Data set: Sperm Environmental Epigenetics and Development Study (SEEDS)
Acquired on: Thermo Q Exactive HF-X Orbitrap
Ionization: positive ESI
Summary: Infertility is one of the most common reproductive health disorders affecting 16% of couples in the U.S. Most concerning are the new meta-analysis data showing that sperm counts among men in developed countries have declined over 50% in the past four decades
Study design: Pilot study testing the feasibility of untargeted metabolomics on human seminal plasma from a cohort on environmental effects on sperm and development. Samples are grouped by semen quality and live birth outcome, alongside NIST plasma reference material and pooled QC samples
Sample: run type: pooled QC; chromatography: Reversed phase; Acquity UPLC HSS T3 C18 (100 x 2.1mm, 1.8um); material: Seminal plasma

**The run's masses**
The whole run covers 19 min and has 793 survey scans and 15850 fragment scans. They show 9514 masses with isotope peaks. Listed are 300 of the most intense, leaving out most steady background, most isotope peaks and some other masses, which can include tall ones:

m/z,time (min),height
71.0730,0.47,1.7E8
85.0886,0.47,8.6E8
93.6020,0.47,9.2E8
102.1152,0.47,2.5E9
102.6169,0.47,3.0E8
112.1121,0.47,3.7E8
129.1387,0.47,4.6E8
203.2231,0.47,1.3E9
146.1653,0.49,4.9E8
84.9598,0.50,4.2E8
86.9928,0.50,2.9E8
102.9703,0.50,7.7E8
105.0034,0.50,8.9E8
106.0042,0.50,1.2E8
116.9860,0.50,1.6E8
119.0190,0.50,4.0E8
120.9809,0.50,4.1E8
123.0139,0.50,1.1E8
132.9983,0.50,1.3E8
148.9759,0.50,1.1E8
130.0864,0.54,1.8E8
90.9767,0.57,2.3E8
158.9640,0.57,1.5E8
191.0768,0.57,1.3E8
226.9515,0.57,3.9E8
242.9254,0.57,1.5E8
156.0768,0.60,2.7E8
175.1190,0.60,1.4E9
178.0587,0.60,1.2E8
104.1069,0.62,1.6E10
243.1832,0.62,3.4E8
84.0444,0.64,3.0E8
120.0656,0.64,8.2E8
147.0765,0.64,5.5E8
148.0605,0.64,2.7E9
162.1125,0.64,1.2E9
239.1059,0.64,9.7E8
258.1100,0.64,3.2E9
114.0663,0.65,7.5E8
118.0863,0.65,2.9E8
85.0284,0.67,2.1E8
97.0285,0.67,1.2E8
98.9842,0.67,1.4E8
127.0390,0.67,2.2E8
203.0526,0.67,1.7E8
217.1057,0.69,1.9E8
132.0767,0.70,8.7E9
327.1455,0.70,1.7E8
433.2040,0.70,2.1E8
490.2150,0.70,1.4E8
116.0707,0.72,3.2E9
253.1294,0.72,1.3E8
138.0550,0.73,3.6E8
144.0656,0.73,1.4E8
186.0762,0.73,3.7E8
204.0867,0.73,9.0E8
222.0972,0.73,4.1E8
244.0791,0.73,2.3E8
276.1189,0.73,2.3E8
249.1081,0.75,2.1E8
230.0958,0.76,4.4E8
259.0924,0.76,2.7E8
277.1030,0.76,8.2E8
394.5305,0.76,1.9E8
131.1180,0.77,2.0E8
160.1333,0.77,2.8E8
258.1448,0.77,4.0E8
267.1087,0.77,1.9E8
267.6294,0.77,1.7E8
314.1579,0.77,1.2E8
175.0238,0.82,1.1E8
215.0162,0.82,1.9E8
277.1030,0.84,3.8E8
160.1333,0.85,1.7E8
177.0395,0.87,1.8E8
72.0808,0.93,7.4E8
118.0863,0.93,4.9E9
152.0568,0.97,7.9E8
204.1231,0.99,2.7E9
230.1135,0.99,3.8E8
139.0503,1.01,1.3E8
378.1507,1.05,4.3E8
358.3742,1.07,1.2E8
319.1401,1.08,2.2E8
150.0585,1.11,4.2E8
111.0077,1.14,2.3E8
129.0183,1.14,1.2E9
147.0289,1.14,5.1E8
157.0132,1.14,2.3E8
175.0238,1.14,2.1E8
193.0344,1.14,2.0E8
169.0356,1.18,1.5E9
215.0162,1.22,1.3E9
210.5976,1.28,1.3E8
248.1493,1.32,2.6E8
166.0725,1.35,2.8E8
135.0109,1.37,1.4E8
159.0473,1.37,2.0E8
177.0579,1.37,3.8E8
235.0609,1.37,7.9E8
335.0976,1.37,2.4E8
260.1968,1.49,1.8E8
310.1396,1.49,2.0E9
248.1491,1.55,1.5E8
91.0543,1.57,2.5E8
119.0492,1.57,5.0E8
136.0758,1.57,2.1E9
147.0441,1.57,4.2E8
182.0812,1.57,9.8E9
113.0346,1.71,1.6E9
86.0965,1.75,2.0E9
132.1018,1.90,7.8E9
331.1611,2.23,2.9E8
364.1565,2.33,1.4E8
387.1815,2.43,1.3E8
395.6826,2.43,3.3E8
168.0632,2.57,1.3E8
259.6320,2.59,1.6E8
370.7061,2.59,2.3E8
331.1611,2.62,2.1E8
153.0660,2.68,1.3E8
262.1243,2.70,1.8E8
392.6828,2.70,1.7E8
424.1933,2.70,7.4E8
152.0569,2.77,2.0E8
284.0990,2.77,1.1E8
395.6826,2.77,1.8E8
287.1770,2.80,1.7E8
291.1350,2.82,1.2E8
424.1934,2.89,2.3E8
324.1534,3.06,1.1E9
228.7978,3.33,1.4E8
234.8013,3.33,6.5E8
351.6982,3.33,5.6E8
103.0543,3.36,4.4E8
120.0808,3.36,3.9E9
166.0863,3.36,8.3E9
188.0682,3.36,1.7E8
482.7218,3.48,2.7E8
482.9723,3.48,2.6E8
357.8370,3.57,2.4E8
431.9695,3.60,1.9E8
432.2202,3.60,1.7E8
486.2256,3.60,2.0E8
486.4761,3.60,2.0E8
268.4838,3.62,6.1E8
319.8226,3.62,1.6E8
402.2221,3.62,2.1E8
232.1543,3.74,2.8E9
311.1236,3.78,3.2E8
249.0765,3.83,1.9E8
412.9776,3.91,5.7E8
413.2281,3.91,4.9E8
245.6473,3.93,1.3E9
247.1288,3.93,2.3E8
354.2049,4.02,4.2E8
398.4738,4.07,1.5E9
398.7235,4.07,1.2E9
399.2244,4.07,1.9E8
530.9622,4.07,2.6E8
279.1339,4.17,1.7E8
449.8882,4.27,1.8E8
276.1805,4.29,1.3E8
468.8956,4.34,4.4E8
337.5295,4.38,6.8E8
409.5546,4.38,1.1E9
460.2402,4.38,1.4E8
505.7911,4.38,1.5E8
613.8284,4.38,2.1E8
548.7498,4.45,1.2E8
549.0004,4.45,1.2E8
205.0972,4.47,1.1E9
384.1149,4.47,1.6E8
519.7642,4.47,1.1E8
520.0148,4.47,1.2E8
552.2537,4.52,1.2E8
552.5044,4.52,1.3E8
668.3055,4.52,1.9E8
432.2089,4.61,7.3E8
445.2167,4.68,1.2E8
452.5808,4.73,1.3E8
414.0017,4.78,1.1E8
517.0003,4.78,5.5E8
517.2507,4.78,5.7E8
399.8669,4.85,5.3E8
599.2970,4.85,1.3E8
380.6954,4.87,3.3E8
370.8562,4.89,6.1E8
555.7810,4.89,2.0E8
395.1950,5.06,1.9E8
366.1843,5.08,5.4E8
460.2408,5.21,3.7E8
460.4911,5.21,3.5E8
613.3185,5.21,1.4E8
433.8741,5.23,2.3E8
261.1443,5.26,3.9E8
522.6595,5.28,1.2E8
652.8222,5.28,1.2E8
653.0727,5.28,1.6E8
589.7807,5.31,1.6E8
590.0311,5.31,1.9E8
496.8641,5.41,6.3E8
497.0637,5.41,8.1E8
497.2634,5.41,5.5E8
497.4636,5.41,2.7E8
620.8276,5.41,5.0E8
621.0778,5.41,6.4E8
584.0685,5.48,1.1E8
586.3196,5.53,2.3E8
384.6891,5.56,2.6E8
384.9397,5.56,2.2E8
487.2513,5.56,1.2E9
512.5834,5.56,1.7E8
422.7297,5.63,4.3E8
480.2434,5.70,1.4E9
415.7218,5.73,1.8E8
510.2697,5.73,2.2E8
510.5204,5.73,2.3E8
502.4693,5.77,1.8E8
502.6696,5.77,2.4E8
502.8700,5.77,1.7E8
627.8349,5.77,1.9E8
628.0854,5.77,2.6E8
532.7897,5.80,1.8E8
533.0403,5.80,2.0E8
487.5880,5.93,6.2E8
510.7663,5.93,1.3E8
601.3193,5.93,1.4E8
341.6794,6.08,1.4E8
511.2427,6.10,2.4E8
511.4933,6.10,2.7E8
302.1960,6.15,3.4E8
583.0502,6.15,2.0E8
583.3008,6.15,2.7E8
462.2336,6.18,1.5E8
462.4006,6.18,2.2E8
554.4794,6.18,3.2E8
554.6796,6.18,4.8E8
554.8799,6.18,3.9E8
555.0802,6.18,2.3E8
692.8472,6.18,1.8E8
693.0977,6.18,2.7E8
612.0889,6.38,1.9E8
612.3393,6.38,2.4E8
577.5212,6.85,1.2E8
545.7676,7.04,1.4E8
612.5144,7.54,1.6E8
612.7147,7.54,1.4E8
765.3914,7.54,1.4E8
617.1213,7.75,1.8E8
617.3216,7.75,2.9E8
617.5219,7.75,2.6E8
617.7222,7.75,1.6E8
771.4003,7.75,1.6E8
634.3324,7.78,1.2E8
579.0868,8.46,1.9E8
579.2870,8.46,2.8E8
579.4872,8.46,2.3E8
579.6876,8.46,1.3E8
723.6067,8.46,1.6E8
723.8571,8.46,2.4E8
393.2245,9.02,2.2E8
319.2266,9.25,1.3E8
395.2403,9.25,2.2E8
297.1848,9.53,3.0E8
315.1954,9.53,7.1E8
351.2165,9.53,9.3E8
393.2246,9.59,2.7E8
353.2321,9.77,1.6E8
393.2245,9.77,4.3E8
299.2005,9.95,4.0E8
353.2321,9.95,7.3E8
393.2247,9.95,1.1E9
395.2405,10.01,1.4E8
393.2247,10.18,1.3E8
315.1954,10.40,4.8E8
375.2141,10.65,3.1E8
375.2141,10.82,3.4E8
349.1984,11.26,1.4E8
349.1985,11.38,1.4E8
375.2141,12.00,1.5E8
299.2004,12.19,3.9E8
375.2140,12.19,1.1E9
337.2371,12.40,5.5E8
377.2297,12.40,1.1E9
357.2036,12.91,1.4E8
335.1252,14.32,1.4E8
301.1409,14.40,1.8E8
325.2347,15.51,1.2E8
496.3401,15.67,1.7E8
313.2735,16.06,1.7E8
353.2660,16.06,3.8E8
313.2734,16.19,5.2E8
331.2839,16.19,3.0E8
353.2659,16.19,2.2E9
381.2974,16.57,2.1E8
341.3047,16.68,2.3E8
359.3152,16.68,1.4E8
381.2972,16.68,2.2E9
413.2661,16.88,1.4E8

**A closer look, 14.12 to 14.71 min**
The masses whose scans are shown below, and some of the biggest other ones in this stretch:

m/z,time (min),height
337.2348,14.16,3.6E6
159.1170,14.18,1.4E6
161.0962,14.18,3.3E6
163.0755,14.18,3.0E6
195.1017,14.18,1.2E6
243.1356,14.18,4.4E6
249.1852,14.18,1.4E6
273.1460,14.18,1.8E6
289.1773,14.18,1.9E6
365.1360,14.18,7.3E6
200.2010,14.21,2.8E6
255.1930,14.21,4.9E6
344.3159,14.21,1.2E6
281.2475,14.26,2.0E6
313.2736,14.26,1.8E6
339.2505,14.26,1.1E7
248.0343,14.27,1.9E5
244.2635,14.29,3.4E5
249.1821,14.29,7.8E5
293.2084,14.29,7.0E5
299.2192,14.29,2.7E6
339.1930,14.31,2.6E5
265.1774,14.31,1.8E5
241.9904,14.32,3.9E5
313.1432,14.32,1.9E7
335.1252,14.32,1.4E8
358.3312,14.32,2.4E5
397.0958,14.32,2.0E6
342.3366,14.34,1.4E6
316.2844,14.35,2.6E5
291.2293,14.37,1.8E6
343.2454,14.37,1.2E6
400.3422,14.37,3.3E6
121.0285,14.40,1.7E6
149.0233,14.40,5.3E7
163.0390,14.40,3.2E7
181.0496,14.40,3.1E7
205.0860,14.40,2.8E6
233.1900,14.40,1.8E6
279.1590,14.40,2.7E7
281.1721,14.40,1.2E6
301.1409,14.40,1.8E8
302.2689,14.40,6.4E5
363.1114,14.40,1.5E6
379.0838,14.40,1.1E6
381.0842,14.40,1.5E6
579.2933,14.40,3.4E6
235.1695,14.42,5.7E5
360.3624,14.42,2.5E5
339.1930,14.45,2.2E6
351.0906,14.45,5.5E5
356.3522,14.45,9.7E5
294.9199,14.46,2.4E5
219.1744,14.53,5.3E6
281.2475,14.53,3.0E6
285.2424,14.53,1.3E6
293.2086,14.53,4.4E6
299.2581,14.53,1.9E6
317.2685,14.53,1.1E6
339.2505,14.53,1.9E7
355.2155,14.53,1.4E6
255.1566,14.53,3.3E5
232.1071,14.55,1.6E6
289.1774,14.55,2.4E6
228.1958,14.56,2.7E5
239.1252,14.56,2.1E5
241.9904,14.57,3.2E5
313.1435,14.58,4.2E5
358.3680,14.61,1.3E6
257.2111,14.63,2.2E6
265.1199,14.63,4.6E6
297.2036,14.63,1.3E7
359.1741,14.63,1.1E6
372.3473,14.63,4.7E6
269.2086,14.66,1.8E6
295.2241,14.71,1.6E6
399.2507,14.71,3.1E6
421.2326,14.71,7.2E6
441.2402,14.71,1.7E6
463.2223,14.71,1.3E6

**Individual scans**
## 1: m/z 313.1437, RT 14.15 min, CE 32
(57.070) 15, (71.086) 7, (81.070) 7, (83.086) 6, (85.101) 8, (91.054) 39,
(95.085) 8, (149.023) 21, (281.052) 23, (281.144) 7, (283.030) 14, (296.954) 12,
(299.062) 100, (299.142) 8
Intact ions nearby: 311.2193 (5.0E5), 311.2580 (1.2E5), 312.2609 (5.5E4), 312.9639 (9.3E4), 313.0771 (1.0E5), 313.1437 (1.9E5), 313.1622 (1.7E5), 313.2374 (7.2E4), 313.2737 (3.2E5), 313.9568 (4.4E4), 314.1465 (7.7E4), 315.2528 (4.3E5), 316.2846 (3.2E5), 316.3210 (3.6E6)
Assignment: Fragments with one fitting formula: 95.085 C7H11+, 91.054 C7H7+, 85.101 C6H13+, 83.086 C6H11+, 81.070 C6H9+, 71.086 C5H11+, 57.070 C4H9+. The spectrum may be mixed.

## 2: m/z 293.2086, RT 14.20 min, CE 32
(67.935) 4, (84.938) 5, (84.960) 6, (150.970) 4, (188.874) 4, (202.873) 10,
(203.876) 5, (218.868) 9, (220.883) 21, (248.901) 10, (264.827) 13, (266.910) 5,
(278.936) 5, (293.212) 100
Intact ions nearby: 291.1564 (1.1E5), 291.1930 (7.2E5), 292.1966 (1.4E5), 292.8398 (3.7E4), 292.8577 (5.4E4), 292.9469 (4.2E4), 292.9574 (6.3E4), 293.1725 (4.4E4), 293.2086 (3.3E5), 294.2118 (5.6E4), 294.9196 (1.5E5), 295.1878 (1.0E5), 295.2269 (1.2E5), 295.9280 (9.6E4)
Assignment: Likely inorganic or metal-containing ion.

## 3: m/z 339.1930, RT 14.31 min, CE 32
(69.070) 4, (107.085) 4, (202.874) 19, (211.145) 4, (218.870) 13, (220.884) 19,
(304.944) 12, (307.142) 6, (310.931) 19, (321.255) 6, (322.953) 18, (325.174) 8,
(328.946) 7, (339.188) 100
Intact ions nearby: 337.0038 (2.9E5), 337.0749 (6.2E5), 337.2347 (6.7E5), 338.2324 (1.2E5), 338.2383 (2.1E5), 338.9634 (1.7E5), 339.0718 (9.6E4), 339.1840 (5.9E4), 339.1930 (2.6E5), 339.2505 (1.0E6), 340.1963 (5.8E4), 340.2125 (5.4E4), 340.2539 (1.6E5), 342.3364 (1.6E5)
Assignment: Fragments with one fitting formula: 107.085 C8H11+, 69.070 C5H9+. The spectrum may be mixed.

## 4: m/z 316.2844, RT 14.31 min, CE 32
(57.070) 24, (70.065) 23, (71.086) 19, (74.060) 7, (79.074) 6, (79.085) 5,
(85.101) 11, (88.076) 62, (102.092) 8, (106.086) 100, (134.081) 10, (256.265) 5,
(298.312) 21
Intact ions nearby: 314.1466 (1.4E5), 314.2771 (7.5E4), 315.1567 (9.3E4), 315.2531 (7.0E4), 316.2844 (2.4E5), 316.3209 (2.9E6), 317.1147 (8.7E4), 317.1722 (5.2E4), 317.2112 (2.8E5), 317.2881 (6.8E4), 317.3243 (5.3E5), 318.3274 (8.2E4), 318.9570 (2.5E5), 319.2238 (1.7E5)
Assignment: Likely formula C18H37NO3 ([M+H]+, ion C18H38NO3+). The spectrum may be mixed.
Peak formulas, by exact mass:
- 57.070 C4H9+
- 70.065 C4H8N+
- 71.086 C5H11+
- 74.060 C3H8NO+
- 85.101 C6H13+
- 88.076 C4H10NO+
- 102.092 C5H12NO+
- 106.086 C4H12NO2+
- 134.081 C5H12NO3+ (loss of C13H26)
Structure candidates for C18H37NO3 [M+H]+, most likely first:
- N,N-bis(2-hydroxyethyl)tetradecanamide, CCCCCCCCCCCCCC(=O)N(CCO)CCO: 0.25
- other: 0.75

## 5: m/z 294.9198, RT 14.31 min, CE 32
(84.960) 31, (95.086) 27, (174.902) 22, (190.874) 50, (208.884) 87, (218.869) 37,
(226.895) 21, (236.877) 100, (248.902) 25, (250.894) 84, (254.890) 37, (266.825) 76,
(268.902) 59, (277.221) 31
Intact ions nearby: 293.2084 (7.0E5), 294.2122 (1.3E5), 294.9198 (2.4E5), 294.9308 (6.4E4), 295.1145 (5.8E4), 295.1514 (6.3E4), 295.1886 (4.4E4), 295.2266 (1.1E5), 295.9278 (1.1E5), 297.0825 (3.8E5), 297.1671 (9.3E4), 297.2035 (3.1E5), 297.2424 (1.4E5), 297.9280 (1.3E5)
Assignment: Likely inorganic or metal-containing ion. The spectrum may be mixed.

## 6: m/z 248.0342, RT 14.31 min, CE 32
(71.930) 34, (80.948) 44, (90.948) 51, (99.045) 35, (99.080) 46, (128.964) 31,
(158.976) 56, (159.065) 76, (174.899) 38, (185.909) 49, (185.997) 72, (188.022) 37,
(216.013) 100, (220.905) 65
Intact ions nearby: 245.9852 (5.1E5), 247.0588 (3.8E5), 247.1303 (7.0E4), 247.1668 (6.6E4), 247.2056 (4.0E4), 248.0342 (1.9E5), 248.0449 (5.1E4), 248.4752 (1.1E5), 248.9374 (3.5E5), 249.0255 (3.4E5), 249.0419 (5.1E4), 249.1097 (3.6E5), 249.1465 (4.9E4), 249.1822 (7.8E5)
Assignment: Likely inorganic or metal-containing ion.

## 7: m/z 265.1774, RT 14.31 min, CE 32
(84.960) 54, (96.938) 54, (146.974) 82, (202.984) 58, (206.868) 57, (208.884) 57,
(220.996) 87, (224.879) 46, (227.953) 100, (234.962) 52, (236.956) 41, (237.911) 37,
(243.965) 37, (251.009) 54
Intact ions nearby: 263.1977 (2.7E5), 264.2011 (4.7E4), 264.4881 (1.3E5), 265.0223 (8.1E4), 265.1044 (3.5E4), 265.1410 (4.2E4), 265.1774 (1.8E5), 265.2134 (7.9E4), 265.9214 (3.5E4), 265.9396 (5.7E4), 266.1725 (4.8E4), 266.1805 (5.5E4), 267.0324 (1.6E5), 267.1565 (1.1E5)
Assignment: No annotation. The spectrum may be mixed.

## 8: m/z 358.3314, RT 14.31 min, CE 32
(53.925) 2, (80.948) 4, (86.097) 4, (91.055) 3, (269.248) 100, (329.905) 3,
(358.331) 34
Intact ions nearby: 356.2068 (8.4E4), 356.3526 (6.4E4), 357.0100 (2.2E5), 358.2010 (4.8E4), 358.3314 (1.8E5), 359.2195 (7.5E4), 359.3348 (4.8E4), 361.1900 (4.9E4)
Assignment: The ion is C21H44NO3+.
Peak formulas, by exact mass:
- 86.097 C5H12N+
- 269.248 C17H33O2+ (loss of C4H11NO)
- 358.331 C21H44NO3+ (precursor)

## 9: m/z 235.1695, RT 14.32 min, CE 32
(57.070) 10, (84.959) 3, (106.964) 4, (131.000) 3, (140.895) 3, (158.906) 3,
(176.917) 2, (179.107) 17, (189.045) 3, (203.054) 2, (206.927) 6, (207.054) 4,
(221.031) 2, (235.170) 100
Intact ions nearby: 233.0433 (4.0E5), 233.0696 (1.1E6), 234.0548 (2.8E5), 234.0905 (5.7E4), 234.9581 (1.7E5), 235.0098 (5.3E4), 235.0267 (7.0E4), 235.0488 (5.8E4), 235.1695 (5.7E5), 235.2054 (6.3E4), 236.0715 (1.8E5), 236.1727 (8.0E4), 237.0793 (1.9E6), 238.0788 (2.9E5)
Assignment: The ion is C15H23O2+.

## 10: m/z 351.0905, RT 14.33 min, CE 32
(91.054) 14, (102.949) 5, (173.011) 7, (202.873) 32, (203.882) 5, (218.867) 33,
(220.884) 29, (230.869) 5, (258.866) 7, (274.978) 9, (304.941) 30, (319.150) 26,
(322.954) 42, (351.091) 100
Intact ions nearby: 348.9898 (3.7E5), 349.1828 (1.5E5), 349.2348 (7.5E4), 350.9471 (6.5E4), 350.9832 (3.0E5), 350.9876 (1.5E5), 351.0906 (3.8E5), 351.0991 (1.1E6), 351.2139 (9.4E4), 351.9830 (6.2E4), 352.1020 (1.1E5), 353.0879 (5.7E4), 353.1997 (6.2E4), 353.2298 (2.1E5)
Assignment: Fragments with one fitting formula: 91.054 C7H7+. The spectrum may be mixed.

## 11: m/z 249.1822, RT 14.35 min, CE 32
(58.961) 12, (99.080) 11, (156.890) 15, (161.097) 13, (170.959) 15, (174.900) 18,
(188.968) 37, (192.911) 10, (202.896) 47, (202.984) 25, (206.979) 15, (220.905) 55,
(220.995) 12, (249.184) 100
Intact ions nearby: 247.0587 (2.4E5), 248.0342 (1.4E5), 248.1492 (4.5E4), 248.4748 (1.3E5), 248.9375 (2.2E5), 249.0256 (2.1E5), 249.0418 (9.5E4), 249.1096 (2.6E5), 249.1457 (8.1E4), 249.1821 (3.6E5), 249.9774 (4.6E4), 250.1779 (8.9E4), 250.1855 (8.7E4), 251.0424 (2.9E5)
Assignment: Likely inorganic or metal-containing ion. The spectrum may be mixed.

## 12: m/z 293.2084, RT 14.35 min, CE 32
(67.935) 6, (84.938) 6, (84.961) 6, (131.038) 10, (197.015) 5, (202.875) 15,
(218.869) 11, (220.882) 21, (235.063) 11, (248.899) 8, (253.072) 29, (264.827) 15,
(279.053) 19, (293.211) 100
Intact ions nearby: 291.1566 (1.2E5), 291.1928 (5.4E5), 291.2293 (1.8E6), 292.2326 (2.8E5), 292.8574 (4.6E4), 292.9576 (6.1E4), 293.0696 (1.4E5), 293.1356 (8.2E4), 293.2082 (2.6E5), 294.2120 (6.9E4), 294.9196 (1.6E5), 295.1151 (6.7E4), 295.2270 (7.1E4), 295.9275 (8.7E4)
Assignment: Likely inorganic or metal-containing ion. This scan alone may not settle the call. The spectrum may be mixed.

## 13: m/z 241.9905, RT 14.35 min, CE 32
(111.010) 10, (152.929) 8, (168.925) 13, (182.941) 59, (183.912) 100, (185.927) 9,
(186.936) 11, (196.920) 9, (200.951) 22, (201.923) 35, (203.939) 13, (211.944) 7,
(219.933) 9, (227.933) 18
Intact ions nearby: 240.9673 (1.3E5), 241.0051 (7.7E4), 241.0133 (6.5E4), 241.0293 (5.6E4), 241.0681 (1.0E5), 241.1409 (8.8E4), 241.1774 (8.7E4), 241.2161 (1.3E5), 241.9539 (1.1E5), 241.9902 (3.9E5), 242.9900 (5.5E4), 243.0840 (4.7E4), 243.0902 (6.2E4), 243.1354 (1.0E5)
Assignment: Likely inorganic or metal-containing ion.

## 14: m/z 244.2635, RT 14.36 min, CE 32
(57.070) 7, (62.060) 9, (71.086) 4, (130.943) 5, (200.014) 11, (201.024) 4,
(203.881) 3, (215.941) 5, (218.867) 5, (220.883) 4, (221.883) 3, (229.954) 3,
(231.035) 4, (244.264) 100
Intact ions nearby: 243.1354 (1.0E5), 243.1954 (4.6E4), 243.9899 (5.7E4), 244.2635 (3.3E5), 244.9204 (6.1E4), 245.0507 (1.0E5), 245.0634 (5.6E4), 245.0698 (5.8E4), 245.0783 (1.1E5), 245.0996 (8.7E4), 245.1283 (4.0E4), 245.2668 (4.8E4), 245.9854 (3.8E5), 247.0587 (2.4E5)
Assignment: Likely formula C15H33NO ([M+H]+, ion C15H34NO+).

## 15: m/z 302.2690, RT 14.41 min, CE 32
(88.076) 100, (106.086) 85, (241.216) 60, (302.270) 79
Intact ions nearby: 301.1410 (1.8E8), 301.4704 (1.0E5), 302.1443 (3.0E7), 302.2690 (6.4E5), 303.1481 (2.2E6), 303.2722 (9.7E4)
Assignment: Likely formula C17H35NO3 ([M+H]+, ion C17H36NO3+). Likely class: Fatty Acyls.
Peak formulas, by exact mass:
- 88.076 C4H10NO+
- 106.086 C4H12NO2+ (loss of C13H24O)
- 241.216 C15H29O2+ (loss of C2H7NO)
- 302.270 C17H36NO3+ (precursor)
Structure candidates for C17H35NO3 [M+H]+, most likely first:
- N,N-bis(2-hydroxyethyl)tridecanamide, CCCCCCCCCCCCC(=O)N(CCO)CCO: 0.48
- 2-(2-hydroxyethylamino)ethyl tridecanoate, CCCCCCCCCCCCC(=O)OCCNCCO: 0.06
- other: 0.46

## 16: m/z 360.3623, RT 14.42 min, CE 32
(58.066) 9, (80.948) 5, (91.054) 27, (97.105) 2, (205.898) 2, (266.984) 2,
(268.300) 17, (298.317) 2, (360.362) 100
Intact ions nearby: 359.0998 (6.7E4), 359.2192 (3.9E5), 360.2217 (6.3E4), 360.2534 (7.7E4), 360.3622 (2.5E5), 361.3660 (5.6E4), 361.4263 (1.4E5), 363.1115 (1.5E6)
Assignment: Cetalkonium, CCCCCCCCCCCCCCCC[N+](C)(C)Cc1ccccc1 or a close isomer (C25H46N, [M]+). Likely class: Benzene and substituted derivatives.
Peak formulas, by exact mass:
- 58.066 C3H8N+
- 91.054 C7H7+
- 268.300 C18H38N+ (loss of C7H8)
- 360.362 C25H46N+ (precursor)

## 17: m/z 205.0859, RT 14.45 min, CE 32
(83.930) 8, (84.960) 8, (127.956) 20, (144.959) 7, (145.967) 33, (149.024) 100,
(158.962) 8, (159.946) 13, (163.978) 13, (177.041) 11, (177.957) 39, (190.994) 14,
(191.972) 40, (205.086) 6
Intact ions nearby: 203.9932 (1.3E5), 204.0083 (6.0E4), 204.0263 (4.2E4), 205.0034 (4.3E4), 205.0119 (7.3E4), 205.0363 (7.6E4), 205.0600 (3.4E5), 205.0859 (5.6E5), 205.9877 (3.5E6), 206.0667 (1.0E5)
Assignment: Tentative composition C12H13O3+. Some main peaks are unassigned, so the spectrum may be mixed. The spectrum may be mixed.

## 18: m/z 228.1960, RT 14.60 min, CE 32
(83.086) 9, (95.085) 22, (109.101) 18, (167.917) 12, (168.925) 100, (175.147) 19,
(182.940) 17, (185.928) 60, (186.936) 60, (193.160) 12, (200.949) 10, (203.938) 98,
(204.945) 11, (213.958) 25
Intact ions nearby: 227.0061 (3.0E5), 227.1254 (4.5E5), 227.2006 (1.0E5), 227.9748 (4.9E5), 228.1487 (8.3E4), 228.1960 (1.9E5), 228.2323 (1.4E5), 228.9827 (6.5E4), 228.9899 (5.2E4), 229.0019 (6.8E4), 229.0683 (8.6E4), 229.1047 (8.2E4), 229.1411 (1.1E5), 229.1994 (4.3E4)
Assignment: Tentative composition C13H26NO2+. Some main peaks are unassigned, so the spectrum may be mixed. The spectrum may be mixed.

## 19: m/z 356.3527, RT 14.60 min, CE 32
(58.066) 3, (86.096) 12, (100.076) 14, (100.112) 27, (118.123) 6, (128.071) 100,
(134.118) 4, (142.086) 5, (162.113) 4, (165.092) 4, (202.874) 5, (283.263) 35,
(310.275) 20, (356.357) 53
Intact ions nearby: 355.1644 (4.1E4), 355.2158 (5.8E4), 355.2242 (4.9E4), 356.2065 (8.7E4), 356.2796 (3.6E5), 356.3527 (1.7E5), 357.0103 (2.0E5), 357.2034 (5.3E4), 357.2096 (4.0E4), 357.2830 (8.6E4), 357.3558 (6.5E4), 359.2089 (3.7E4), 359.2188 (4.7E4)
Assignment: Formula candidates: C22H46NO2+, score 0.82. If right, neutral C22H45NO2, [M+H]+. If C22H46NO2+: fragment formulas: 283.263 C18H35O2+, 118.123 C6H16NO+, 100.112 C6H14N+, 100.076 C5H10NO+, 86.096 C5H12N+. The spectrum may be mixed.

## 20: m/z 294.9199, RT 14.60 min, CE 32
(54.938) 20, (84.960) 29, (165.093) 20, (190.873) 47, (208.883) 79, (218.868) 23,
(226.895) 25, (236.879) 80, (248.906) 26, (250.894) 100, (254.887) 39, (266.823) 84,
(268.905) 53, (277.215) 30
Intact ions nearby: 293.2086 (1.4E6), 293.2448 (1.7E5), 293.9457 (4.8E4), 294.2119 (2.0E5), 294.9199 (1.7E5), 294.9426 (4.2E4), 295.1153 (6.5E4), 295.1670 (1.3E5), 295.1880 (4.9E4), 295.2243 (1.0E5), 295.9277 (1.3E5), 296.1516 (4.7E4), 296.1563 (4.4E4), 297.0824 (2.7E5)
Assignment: Likely inorganic or metal-containing ion. The spectrum may be mixed.

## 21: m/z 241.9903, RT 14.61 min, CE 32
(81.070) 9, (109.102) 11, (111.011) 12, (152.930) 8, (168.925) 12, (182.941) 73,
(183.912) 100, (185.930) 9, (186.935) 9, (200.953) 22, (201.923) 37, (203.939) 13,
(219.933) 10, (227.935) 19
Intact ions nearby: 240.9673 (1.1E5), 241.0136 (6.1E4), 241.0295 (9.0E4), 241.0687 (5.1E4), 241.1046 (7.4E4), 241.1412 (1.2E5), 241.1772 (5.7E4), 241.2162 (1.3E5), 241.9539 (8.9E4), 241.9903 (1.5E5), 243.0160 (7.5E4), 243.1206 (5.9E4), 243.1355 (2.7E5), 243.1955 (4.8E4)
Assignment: Likely inorganic or metal-containing ion.

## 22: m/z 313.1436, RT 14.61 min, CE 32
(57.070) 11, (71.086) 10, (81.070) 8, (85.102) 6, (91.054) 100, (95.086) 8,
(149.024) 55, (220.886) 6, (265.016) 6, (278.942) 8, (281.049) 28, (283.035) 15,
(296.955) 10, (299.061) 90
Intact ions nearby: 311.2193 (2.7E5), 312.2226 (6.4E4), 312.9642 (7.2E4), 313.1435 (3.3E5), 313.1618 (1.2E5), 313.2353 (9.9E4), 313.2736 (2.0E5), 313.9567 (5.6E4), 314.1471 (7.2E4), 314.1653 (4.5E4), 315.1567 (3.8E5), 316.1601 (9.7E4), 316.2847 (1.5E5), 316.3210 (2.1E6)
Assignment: Fragments with one fitting formula: 95.086 C7H11+, 91.054 C7H7+, 81.070 C6H9+, 71.086 C5H11+, 57.070 C4H9+. The spectrum may be mixed.

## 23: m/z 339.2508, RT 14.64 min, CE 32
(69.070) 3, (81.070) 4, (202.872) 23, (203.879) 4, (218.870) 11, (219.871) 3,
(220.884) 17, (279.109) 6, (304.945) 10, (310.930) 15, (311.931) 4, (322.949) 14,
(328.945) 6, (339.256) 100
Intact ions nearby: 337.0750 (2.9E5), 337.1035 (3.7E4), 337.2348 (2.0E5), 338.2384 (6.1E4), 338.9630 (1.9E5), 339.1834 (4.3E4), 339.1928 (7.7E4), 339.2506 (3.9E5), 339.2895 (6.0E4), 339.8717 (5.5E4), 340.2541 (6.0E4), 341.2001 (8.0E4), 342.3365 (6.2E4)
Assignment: Fragments with one fitting formula: 81.070 C6H9+, 69.070 C5H9+. The spectrum may be mixed.

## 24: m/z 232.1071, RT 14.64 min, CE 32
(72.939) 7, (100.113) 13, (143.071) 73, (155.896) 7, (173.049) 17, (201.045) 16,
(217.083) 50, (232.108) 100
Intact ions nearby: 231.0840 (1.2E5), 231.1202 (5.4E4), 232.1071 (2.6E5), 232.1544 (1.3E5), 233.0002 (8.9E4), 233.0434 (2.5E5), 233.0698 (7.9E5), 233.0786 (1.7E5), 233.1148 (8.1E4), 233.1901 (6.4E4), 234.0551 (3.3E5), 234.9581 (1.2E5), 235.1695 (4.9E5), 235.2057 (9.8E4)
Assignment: Fragments with one fitting formula: 100.113 C6H14N+.

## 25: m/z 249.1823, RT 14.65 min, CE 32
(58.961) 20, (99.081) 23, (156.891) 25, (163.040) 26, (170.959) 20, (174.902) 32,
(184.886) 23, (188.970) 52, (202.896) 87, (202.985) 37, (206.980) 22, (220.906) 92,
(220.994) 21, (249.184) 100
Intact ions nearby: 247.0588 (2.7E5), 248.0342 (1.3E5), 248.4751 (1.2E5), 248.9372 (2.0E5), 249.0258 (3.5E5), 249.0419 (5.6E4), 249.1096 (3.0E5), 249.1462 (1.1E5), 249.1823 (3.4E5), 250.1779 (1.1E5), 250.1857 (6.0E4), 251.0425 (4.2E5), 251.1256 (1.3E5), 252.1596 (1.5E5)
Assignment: Likely inorganic or metal-containing ion. The spectrum may be mixed.

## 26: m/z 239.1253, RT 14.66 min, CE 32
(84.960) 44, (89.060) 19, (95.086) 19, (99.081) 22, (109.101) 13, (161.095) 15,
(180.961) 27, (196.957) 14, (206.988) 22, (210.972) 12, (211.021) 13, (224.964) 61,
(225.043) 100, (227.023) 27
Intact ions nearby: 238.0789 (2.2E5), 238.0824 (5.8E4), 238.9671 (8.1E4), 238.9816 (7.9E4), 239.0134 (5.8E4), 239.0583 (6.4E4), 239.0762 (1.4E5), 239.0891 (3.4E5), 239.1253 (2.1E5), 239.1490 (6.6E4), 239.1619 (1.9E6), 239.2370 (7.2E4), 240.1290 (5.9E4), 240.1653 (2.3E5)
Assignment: Likely metal adduct ion. The spectrum may be mixed.

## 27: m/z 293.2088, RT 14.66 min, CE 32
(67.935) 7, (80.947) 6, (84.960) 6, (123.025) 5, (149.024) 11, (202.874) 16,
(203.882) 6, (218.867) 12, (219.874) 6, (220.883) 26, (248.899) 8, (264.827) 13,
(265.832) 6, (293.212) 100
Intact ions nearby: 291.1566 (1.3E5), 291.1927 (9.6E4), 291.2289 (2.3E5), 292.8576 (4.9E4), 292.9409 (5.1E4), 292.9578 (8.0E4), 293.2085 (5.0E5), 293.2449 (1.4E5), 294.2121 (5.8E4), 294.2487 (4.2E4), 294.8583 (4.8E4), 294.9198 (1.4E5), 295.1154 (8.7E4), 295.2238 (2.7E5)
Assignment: Likely inorganic or metal-containing ion.

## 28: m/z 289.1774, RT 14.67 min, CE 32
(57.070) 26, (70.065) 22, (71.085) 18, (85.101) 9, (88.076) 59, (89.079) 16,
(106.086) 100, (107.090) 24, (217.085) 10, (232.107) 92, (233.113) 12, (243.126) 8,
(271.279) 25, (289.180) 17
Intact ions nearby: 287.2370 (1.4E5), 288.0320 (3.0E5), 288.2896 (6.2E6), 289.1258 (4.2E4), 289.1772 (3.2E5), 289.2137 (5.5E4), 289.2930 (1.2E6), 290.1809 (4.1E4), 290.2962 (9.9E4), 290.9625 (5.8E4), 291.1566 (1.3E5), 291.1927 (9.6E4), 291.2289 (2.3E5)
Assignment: Fragments with one fitting formula: 106.086 C4H12NO2+, 88.076 C4H10NO+, 85.101 C6H13+, 71.085 C5H11+, 70.065 C4H8N+, 57.070 C4H9+. The spectrum may be mixed.

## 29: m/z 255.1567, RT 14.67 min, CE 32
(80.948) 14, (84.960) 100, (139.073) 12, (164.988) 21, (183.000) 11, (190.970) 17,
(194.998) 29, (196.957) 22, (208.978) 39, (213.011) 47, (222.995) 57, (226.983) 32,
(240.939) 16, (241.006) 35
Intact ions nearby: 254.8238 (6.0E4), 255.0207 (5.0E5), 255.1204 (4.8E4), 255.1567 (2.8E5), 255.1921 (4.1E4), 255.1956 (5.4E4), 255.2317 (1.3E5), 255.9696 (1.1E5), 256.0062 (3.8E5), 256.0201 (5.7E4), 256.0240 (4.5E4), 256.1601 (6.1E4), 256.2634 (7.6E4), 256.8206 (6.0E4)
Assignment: Unassigned. The spectrum may be mixed.

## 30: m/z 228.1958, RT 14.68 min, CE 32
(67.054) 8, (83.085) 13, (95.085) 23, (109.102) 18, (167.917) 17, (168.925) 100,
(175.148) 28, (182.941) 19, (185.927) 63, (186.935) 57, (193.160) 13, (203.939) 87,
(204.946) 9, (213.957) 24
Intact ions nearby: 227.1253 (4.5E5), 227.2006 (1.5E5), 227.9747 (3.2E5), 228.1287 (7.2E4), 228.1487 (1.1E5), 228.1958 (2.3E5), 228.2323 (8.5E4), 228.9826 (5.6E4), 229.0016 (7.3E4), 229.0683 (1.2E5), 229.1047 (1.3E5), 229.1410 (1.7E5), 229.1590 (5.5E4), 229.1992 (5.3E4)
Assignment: Tentative composition C13H26NO2+. Some main peaks are unassigned, so the spectrum may be mixed. The spectrum may be mixed.

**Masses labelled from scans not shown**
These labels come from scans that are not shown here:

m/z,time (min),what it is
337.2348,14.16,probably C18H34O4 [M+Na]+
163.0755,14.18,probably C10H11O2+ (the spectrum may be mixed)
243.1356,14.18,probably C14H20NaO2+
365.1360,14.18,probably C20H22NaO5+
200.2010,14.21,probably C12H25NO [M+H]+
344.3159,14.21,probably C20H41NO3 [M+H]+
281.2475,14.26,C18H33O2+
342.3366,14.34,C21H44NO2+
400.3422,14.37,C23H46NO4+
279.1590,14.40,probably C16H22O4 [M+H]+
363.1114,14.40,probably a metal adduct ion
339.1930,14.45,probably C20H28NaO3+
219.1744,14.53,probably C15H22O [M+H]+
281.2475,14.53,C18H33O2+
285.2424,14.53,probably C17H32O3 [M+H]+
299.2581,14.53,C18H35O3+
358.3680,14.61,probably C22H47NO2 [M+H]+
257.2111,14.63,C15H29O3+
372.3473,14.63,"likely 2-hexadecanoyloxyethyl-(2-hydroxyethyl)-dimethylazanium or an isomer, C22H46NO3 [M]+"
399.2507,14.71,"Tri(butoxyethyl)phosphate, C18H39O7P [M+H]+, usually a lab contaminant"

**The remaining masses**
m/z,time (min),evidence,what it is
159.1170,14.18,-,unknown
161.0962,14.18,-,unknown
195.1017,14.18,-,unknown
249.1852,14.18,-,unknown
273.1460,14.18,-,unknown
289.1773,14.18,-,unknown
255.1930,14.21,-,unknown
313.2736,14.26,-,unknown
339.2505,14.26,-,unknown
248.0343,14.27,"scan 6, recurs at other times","probably an inorganic or metal-containing ion (perhaps background, or a peak's tail)"
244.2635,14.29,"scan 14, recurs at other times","probably C15H33NO [M+H]+ (perhaps background, or a peak's tail)"
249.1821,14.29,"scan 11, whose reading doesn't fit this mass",unknown
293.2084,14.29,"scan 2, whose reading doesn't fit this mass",unknown
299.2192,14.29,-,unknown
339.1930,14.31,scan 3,unknown
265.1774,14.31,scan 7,unknown
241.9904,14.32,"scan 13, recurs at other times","probably an inorganic or metal-containing ion (perhaps background, or a peak's tail)"
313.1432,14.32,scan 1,unknown
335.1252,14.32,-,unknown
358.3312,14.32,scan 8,C21H44NO3+
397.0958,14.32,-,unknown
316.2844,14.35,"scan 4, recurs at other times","probably C18H37NO3 [M+H]+ (the spectrum may be mixed) (perhaps background, or a peak's tail)"
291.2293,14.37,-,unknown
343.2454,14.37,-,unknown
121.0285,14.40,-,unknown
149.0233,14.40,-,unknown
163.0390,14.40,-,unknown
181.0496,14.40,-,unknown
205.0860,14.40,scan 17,tentatively C12H13O3+ (the spectrum may be mixed)
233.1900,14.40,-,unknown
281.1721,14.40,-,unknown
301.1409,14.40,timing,probably [M+Na]+ of the molecule that gives 279.1590 (C16H22O4)
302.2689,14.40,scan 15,probably C17H35NO3 [M+H]+
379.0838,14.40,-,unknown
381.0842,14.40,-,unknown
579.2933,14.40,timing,probably [2M+Na]+ of the molecule that gives 279.1590 (C16H22O4)
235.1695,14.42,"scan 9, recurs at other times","probably C15H23O2+ (perhaps background, or a peak's tail)"
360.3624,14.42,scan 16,"Cetalkonium or an isomer, C25H46N [M]+, usually a lab contaminant"
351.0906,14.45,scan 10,unknown
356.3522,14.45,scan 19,unknown
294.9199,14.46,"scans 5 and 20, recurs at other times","probably an inorganic or metal-containing ion (perhaps background, or a peak's tail)"
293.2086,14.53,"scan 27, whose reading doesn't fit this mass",unknown
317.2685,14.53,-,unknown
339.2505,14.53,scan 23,unknown
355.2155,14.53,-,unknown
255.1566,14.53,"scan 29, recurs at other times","unknown (perhaps background, or a peak's tail)"
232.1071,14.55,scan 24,unknown
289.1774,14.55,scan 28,unknown
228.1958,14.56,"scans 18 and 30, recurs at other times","tentatively C13H26NO2+ (the spectrum may be mixed) (perhaps background, or a peak's tail)"
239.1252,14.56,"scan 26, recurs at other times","probably a metal adduct ion (perhaps background, or a peak's tail)"
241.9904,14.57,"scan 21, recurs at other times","probably an inorganic or metal-containing ion (perhaps background, or a peak's tail)"
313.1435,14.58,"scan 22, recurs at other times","unknown (perhaps background, or a peak's tail)"
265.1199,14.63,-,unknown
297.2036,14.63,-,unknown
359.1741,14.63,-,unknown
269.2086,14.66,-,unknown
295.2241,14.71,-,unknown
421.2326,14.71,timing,"probably [M+Na]+ of the molecule that gives 399.2507 (Tri(butoxyethyl)phosphate), usually a lab contaminant"
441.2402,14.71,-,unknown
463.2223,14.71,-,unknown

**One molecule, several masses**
- At 14.40 min, 3 masses probably come from one molecule, C16H22O4: 279.1590 [M+H]+, 301.1409 [M+Na]+ and 579.2933 [2M+Na]+.
- At 14.71 min, 2 masses probably come from one molecule, Tri(butoxyethyl)phosphate (C18H39O7P), usually a lab contaminant: 399.2507 [M+H]+ and 421.2326 [M+Na]+.